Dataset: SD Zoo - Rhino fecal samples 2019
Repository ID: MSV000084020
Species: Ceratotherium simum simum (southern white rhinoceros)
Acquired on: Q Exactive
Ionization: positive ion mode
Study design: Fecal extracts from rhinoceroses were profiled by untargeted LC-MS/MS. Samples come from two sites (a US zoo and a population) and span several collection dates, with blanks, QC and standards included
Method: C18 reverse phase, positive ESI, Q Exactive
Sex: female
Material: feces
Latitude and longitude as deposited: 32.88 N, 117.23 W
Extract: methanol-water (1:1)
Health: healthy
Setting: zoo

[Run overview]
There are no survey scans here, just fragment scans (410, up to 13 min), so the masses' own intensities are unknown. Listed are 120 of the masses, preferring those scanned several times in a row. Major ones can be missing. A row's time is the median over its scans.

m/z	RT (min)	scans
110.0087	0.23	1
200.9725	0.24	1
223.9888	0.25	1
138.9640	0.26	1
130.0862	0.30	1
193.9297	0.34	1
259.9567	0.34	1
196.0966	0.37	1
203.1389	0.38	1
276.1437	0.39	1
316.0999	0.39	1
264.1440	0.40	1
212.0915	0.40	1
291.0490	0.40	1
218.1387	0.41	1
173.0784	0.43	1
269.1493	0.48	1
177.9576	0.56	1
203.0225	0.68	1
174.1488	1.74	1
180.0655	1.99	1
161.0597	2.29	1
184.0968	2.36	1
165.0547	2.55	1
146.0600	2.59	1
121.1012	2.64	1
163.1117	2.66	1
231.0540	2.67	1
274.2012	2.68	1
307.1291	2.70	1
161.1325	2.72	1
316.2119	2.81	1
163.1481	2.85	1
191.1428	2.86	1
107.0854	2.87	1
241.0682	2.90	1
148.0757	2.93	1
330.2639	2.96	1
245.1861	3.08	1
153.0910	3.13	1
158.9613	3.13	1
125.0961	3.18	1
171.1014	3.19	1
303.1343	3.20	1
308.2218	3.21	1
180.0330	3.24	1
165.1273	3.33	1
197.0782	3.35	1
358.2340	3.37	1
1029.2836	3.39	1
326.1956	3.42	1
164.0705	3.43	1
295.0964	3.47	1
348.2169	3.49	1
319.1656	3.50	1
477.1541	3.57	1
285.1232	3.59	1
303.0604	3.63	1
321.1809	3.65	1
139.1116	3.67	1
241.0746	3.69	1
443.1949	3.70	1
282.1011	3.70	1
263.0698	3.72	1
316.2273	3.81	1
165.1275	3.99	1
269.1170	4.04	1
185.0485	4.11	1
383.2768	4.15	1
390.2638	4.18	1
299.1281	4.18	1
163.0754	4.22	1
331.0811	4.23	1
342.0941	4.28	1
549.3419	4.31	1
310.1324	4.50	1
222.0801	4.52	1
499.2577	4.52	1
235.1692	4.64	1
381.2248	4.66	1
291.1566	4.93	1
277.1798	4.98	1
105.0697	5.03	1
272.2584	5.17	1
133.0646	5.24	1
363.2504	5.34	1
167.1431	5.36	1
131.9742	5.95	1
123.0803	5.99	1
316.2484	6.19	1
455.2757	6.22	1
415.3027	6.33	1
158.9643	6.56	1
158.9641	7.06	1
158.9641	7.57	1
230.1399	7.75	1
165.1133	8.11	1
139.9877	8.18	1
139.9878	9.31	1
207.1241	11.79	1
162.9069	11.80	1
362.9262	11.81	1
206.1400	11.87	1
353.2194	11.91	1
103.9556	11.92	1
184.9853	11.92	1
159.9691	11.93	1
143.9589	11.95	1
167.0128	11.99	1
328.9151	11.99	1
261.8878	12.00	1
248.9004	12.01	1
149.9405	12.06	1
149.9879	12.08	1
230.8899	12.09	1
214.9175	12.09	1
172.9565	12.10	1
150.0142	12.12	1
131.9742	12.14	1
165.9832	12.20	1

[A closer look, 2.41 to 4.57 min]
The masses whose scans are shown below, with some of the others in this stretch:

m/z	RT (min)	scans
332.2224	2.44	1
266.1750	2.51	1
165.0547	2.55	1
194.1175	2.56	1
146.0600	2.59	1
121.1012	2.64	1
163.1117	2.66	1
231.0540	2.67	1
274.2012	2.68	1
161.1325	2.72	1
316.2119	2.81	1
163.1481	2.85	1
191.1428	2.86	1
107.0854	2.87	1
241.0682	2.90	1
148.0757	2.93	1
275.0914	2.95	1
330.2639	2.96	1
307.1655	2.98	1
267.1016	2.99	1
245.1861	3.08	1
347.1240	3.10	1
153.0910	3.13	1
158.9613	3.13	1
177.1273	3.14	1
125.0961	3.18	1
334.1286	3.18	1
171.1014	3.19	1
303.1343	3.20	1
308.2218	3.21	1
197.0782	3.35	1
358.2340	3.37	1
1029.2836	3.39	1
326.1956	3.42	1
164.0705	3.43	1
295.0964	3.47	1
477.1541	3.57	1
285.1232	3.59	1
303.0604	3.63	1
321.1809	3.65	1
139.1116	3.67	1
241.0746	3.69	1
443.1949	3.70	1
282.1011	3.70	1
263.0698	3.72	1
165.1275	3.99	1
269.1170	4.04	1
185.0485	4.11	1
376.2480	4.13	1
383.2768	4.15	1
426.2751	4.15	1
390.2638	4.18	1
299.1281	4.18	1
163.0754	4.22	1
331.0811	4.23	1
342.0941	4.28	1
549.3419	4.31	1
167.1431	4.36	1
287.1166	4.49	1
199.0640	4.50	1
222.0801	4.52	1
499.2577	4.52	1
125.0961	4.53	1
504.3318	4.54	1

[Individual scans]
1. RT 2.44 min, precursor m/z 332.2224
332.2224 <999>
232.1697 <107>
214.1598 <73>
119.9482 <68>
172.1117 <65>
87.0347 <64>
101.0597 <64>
Tentative composition C20H30NO3+. A better scan would help confirm this. Confidence 0.80.
Fragment ions:
  332.2224 C20H30NO3+ (precursor)
  232.1697 C15H22NO+
  214.1598 C15H20N+
  172.1117 C12H14N+
  101.0597 C5H9O2+

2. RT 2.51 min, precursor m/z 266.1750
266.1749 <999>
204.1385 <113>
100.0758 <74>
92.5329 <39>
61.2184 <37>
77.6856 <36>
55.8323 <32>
C15H24NO3+; most likely C15H23NO3 as [M+H]+. No structure assigned. A better scan would help confirm this. Confidence 0.79.
Fragment ions:
  266.1749 C15H24NO3+ (precursor)
  204.1385 C13H18NO+
  100.0758 C5H10NO+

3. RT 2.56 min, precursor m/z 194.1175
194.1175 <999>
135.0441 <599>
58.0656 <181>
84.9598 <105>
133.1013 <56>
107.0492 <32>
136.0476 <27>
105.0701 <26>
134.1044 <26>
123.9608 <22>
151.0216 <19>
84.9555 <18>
Tentatively (4-carboxyphenyl)methyl-trimethylazanium, C[N+](C)(C)Cc1ccc(C(=O)O)cc1 (C11H16NO2, [M]+). Confidence 0.55.
Ranked candidates for C11H16NO2 [M]+:
  (4-carboxyphenyl)methyl-trimethylazanium, C[N+](C)(C)Cc1ccc(C(=O)O)cc1: 0.55
  (3-carboxyphenyl)methyl-trimethylazanium, C[N+](C)(C)Cc1cccc(C(=O)O)c1: 0.06
  none of these: 0.39
Fragment ions:
  194.1175 C11H16NO2+ (precursor)
  135.0441 C8H7O2+
  133.1013 C10H13+
  107.0492 C7H7O+
  105.0701 C8H9+
  58.0656 C3H8N+

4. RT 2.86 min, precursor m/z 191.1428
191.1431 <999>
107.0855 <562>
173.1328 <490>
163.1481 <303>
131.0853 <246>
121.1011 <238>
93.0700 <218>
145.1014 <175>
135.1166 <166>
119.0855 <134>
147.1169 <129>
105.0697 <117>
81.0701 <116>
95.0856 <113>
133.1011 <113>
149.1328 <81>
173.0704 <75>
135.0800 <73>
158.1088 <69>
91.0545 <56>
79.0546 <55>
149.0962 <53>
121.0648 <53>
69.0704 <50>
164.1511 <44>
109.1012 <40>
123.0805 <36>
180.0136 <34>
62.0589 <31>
The ion is C13H19O+. Confidence 1.00.
Fragment ions:
  191.1431 C13H19O+ (precursor)
  173.1328 C13H17+
  163.1481 C12H19+
  158.1088 C12H14+•
  149.1328 C11H17+
  149.0962 C10H13O+
  147.1169 C11H15+
  145.1014 C11H13+
  135.1166 C10H15+
  135.0800 C9H11O+
  133.1011 C10H13+
  131.0853 C10H11+
  123.0805 C8H11O+
  121.1011 C9H13+
  121.0648 C8H9O+
  119.0855 C9H11+
  109.1012 C8H13+
  107.0855 C8H11+
  105.0697 C8H9+
  95.0856 C7H11+
  93.0700 C7H9+
  91.0545 C7H7+
  81.0701 C6H9+
  79.0546 C6H7+
  69.0704 C5H9+

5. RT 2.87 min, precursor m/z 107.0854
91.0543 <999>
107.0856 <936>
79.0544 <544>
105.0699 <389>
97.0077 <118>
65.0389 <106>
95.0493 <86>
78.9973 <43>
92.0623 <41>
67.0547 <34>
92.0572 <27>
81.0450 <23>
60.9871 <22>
The ion is C8H11+. Confidence 1.00.
Fragment ions:
  107.0856 C8H11+ (precursor)
  91.0543 C7H7+
  79.0544 C6H7+
  65.0389 C5H5+

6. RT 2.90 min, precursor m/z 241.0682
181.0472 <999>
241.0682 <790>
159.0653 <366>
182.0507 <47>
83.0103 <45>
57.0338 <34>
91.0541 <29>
Best structure, with high confidence: triacetin, CC(=O)OCC(COC(C)=O)OC(C)=O (C9H14O6, [M+Na]+). Confidence 0.90. Class: Glycerolipids.
Ranked candidates for C9H14O6 [M+Na]+:
  triacetin, CC(=O)OCC(COC(C)=O)OC(C)=O: 0.90
  none of these: 0.10
Fragment ions:
  241.0682 C9H14NaO6+ (precursor)
  181.0472 C7H10NaO4+
  159.0653 C7H11O4+
  83.0103 C2H4NaO2+

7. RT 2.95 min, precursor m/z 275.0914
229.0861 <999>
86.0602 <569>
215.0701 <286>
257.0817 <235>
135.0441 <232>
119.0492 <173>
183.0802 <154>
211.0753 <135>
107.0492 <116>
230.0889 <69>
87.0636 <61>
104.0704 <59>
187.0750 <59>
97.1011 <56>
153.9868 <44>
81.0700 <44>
C15H15O5+; most likely C15H14O5 as [M+H]+. No structure assigned. Confidence 0.97. Class: Stilbenes.
Fragment ions:
  257.0817 C15H13O4+
  229.0861 C14H13O3+
  215.0701 C13H11O3+
  211.0753 C14H11O2+
  187.0750 C12H11O2+
  183.0802 C13H11O+
  135.0441 C8H7O2+
  119.0492 C8H7O+
  107.0492 C7H7O+
  81.0700 C6H9+

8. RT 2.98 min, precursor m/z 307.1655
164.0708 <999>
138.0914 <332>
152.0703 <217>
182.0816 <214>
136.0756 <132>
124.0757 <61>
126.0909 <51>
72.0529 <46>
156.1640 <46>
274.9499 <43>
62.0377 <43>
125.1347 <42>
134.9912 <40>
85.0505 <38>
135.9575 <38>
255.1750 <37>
The ion is C16H23N2O4+. Confidence 0.99.
Fragment ions:
  182.0816 C9H12NO3+
  164.0708 C9H10NO2+
  152.0703 C8H10NO2+
  138.0914 C8H12NO+
  136.0756 C8H10NO+
  126.0909 C7H12NO+
  124.0757 C7H10NO+

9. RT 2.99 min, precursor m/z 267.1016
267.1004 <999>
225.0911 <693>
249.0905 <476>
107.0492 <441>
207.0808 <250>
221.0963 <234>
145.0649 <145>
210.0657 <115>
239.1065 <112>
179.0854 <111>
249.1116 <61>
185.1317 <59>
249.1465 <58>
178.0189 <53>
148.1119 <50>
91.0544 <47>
The ion is C17H15O3+. Confidence 1.00.
Fragment ions:
  267.1004 C17H15O3+ (precursor)
  249.0905 C17H13O2+
  239.1065 C16H15O2+
  225.0911 C15H13O2+
  221.0963 C16H13O+
  207.0808 C15H11O+
  179.0854 C14H11+
  145.0649 C10H9O+
  107.0492 C7H7O+
  91.0544 C7H7+

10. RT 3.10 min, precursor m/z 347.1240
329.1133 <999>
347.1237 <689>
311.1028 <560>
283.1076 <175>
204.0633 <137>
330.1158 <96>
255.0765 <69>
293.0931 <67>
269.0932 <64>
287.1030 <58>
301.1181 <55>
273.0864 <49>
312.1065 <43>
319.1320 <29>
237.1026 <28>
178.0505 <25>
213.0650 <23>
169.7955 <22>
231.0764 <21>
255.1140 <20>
C17H19N2O6+; most likely C17H18N2O6 as [M+H]+. No structure assigned. Confidence 0.90.
Ranked candidates for C17H18N2O6 [M+H]+:
  O=Cc1cc(CCC(=O)O)c(Cc2[nH]c(C=O)cc2CCC(=O)O)[nH]1: 0.21
  none of these: 0.79
Fragment ions:
  347.1237 C17H19N2O6+ (precursor)
  329.1133 C17H17N2O5+
  311.1028 C17H15N2O4+
  301.1181 C16H17N2O4+
  293.0931 C17H13N2O3+
  287.1030 C15H15N2O4+
  283.1076 C16H15N2O3+
  273.0864 C14H13N2O4+
  255.0765 C14H11N2O3+

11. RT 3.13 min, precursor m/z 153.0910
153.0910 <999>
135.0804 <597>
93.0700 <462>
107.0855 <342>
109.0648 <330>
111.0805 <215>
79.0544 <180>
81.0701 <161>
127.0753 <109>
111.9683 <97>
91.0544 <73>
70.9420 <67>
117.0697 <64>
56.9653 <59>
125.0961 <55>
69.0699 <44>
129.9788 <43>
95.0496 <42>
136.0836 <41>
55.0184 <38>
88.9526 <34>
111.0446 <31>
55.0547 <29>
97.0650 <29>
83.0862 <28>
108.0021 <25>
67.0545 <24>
The ion is C9H13O2+. Confidence 1.00.
Fragment ions:
  153.0910 C9H13O2+ (precursor)
  135.0804 C9H11O+
  127.0753 C7H11O2+
  125.0961 C8H13O+
  117.0697 C9H9+
  111.0805 C7H11O+
  111.0446 C6H7O2+
  109.0648 C7H9O+
  107.0855 C8H11+
  97.0650 C6H9O+
  95.0496 C6H7O+
  93.0700 C7H9+
  91.0544 C7H7+
  83.0862 C6H11+
  81.0701 C6H9+
  79.0544 C6H7+
  69.0699 C5H9+
  55.0547 C4H7+
  55.0184 C3H3O+

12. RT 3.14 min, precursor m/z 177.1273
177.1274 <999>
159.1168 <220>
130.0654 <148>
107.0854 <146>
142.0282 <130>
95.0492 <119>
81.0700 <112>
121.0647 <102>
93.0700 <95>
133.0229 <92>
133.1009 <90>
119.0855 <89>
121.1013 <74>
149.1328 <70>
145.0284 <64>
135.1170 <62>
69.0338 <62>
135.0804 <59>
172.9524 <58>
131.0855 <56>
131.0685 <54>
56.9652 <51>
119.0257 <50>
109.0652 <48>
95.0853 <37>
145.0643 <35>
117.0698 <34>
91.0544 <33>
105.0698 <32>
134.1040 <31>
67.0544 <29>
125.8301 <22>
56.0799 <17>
The ion is C12H17O+. Confidence 0.99.
Fragment ions:
  177.1274 C12H17O+ (precursor)
  159.1168 C12H15+
  149.1328 C11H17+
  135.1170 C10H15+
  135.0804 C9H11O+
  133.1009 C10H13+
  131.0855 C10H11+
  121.1013 C9H13+
  121.0647 C8H9O+
  119.0855 C9H11+
  117.0698 C9H9+
  109.0652 C7H9O+
  107.0854 C8H11+
  105.0698 C8H9+
  95.0853 C7H11+
  95.0492 C6H7O+
  93.0700 C7H9+
  91.0544 C7H7+
  81.0700 C6H9+
  69.0338 C4H5O+
  67.0544 C5H7+

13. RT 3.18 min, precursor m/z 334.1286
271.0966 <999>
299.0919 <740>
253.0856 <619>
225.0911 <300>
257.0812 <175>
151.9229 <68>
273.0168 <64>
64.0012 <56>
The ion is C17H20NO6+. Confidence 1.00.
Fragment ions:
  299.0919 C17H15O5+
  271.0966 C16H15O4+
  257.0812 C15H13O4+
  253.0856 C16H13O3+
  225.0911 C15H13O2+

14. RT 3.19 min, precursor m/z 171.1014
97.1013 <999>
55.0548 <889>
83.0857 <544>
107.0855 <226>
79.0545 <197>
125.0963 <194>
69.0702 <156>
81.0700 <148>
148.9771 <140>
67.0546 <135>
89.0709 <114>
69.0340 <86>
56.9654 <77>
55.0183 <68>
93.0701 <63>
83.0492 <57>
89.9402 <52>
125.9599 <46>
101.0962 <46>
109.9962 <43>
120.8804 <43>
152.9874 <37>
The ion is C9H15O3+. Confidence 1.00. Class: Lactones.
Fragment ions:
  125.0963 C8H13O+
  107.0855 C8H11+
  101.0962 C6H13O+
  97.1013 C7H13+
  93.0701 C7H9+
  83.0857 C6H11+
  83.0492 C5H7O+
  81.0700 C6H9+
  79.0545 C6H7+
  69.0702 C5H9+
  69.0340 C4H5O+
  67.0546 C5H7+
  55.0548 C4H7+
  55.0183 C3H3O+

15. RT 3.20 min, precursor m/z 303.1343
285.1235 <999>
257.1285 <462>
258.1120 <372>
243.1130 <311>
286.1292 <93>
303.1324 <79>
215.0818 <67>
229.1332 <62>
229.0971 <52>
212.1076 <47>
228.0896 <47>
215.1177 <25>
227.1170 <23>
C16H19N2O4+; most likely C16H18N2O4 as [M+H]+. No structure assigned. Confidence 0.95.
Ranked candidates for C16H18N2O4 [M+H]+:
  C=CC1=C(C)C(=CC2=C(C)C(CCC(=O)O)C(=O)N2)NC1=O: 0.38
  C=CC1=C(C)C(=O)NC1=CC1=C(C)C(CCC(=O)O)C(=O)N1: 0.35
  none of these: 0.27
Fragment ions:
  303.1324 C16H19N2O4+ (precursor)
  285.1235 C16H17N2O3+
  258.1120 C15H16NO3+
  257.1285 C15H17N2O2+
  243.1130 C14H15N2O2+
  229.1332 C14H17N2O+
  229.0971 C13H13N2O2+
  215.0818 C12H11N2O2+
  212.1076 C14H14NO+

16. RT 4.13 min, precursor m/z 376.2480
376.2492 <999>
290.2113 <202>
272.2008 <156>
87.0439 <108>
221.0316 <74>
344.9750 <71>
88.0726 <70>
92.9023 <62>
Tentative composition C22H34NO4+. Confidence 0.70.
Fragment ions:
  376.2492 C22H34NO4+ (precursor)
  290.2113 C18H28NO2+
  272.2008 C18H26NO+
  87.0439 C4H7O2+

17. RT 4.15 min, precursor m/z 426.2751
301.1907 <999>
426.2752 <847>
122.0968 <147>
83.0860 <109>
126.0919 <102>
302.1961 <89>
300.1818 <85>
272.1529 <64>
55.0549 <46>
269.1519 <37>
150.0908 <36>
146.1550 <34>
Tentative composition C25H36N3O3+. Confidence 0.69.
Fragment ions:
  426.2752 C25H36N3O3+ (precursor)
  301.1907 C18H25N2O2+
  126.0919 C7H12NO+
  122.0968 C8H12N+
  83.0860 C6H11+
  55.0549 C4H7+

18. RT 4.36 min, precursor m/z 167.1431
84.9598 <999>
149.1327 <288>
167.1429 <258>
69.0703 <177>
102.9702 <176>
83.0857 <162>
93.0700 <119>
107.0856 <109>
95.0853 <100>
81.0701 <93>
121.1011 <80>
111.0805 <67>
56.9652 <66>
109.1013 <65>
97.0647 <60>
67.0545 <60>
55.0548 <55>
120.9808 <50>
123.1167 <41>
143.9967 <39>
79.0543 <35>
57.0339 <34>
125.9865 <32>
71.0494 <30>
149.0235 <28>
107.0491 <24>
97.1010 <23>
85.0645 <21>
The ion is C11H19O+.

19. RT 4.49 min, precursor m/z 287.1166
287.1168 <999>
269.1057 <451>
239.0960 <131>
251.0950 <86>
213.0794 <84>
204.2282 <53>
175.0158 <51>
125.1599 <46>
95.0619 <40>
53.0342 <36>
Likely metal adduct ion. Confidence 0.66.

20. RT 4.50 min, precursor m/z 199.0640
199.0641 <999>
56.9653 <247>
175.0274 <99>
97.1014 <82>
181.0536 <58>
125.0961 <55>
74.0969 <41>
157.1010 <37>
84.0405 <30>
Likely calcium adduct ion: CaC8H15O3+. Confidence 0.52.

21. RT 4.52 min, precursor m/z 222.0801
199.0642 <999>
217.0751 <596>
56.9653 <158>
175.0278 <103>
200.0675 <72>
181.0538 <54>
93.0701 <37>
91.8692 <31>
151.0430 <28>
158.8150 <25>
Likely calcium adduct ion: CaC10H16NO2+. Confidence 0.53.

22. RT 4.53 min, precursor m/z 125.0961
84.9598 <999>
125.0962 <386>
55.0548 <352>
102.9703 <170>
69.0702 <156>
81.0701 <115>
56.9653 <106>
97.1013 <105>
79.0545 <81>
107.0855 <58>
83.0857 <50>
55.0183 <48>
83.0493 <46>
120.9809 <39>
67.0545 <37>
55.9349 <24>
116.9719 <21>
C8H13O+; most likely C8H12O as [M+H]+. No structure assigned. Much of the strong signal is not assigned to this ion.

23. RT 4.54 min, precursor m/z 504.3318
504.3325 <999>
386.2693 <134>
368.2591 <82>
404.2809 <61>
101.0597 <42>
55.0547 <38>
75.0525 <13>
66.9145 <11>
C29H46NO6+; most likely C29H45NO6 as [M+H]+. No structure assigned. Confidence 0.75.
Fragment ions:
  504.3325 C29H46NO6+ (precursor)
  404.2809 C24H38NO4+
  386.2693 C24H36NO3+
  368.2591 C24H34NO2+
  101.0597 C5H9O2+
  55.0547 C4H7+

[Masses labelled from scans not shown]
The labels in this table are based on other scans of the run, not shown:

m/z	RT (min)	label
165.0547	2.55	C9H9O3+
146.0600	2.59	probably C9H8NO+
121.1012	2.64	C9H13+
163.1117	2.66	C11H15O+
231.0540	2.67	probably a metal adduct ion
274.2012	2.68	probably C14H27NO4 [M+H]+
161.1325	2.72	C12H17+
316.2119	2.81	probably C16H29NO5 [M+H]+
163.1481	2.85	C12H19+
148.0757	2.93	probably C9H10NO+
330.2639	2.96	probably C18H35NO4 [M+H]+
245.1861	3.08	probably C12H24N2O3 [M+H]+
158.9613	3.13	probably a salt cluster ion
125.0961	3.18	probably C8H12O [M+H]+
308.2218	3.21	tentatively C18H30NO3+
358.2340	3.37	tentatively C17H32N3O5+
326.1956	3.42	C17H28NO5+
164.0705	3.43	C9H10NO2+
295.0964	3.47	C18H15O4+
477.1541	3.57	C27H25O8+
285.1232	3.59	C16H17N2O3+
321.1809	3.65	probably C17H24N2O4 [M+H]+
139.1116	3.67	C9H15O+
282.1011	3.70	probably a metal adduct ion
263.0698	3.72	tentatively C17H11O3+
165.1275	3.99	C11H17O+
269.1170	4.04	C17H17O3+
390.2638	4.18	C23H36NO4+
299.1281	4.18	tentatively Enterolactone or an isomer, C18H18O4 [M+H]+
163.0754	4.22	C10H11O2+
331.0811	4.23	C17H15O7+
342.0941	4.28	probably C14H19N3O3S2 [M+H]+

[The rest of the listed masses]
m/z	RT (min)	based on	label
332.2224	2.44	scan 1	tentatively C20H30NO3+
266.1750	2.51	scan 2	probably C15H23NO3 [M+H]+
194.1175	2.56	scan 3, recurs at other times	tentatively (4-carboxyphenyl)methyl-trimethylazanium, C11H16NO2 [M]+, usually a lab contaminant (perhaps background, or a peak's tail)
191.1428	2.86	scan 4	C13H19O+
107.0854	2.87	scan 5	C8H11+
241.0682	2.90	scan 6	triacetin, C9H14O6 [M+Na]+
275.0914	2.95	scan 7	probably C15H14O5 [M+H]+
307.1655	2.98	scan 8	C16H23N2O4+
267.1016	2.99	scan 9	C17H15O3+
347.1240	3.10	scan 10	probably C17H18N2O6 [M+H]+
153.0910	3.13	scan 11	C9H13O2+
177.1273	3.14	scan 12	C12H17O+
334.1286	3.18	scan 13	C17H20NO6+
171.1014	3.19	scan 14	C9H15O3+
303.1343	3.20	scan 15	probably C16H18N2O4 [M+H]+
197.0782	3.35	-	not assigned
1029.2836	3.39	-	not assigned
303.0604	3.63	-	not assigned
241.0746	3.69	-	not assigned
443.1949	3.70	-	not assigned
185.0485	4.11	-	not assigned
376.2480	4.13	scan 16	tentatively C22H34NO4+
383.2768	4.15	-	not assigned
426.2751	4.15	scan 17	tentatively C25H36N3O3+
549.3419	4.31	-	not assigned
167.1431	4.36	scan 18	probably C11H19O+
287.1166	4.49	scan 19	probably a metal adduct ion
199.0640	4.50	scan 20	probably a calcium adduct ion
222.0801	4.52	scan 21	probably a calcium adduct ion
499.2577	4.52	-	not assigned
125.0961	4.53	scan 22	probably C8H12O [M+H]+ (the spectrum may be mixed)
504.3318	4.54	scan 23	probably C29H45NO6 [M+H]+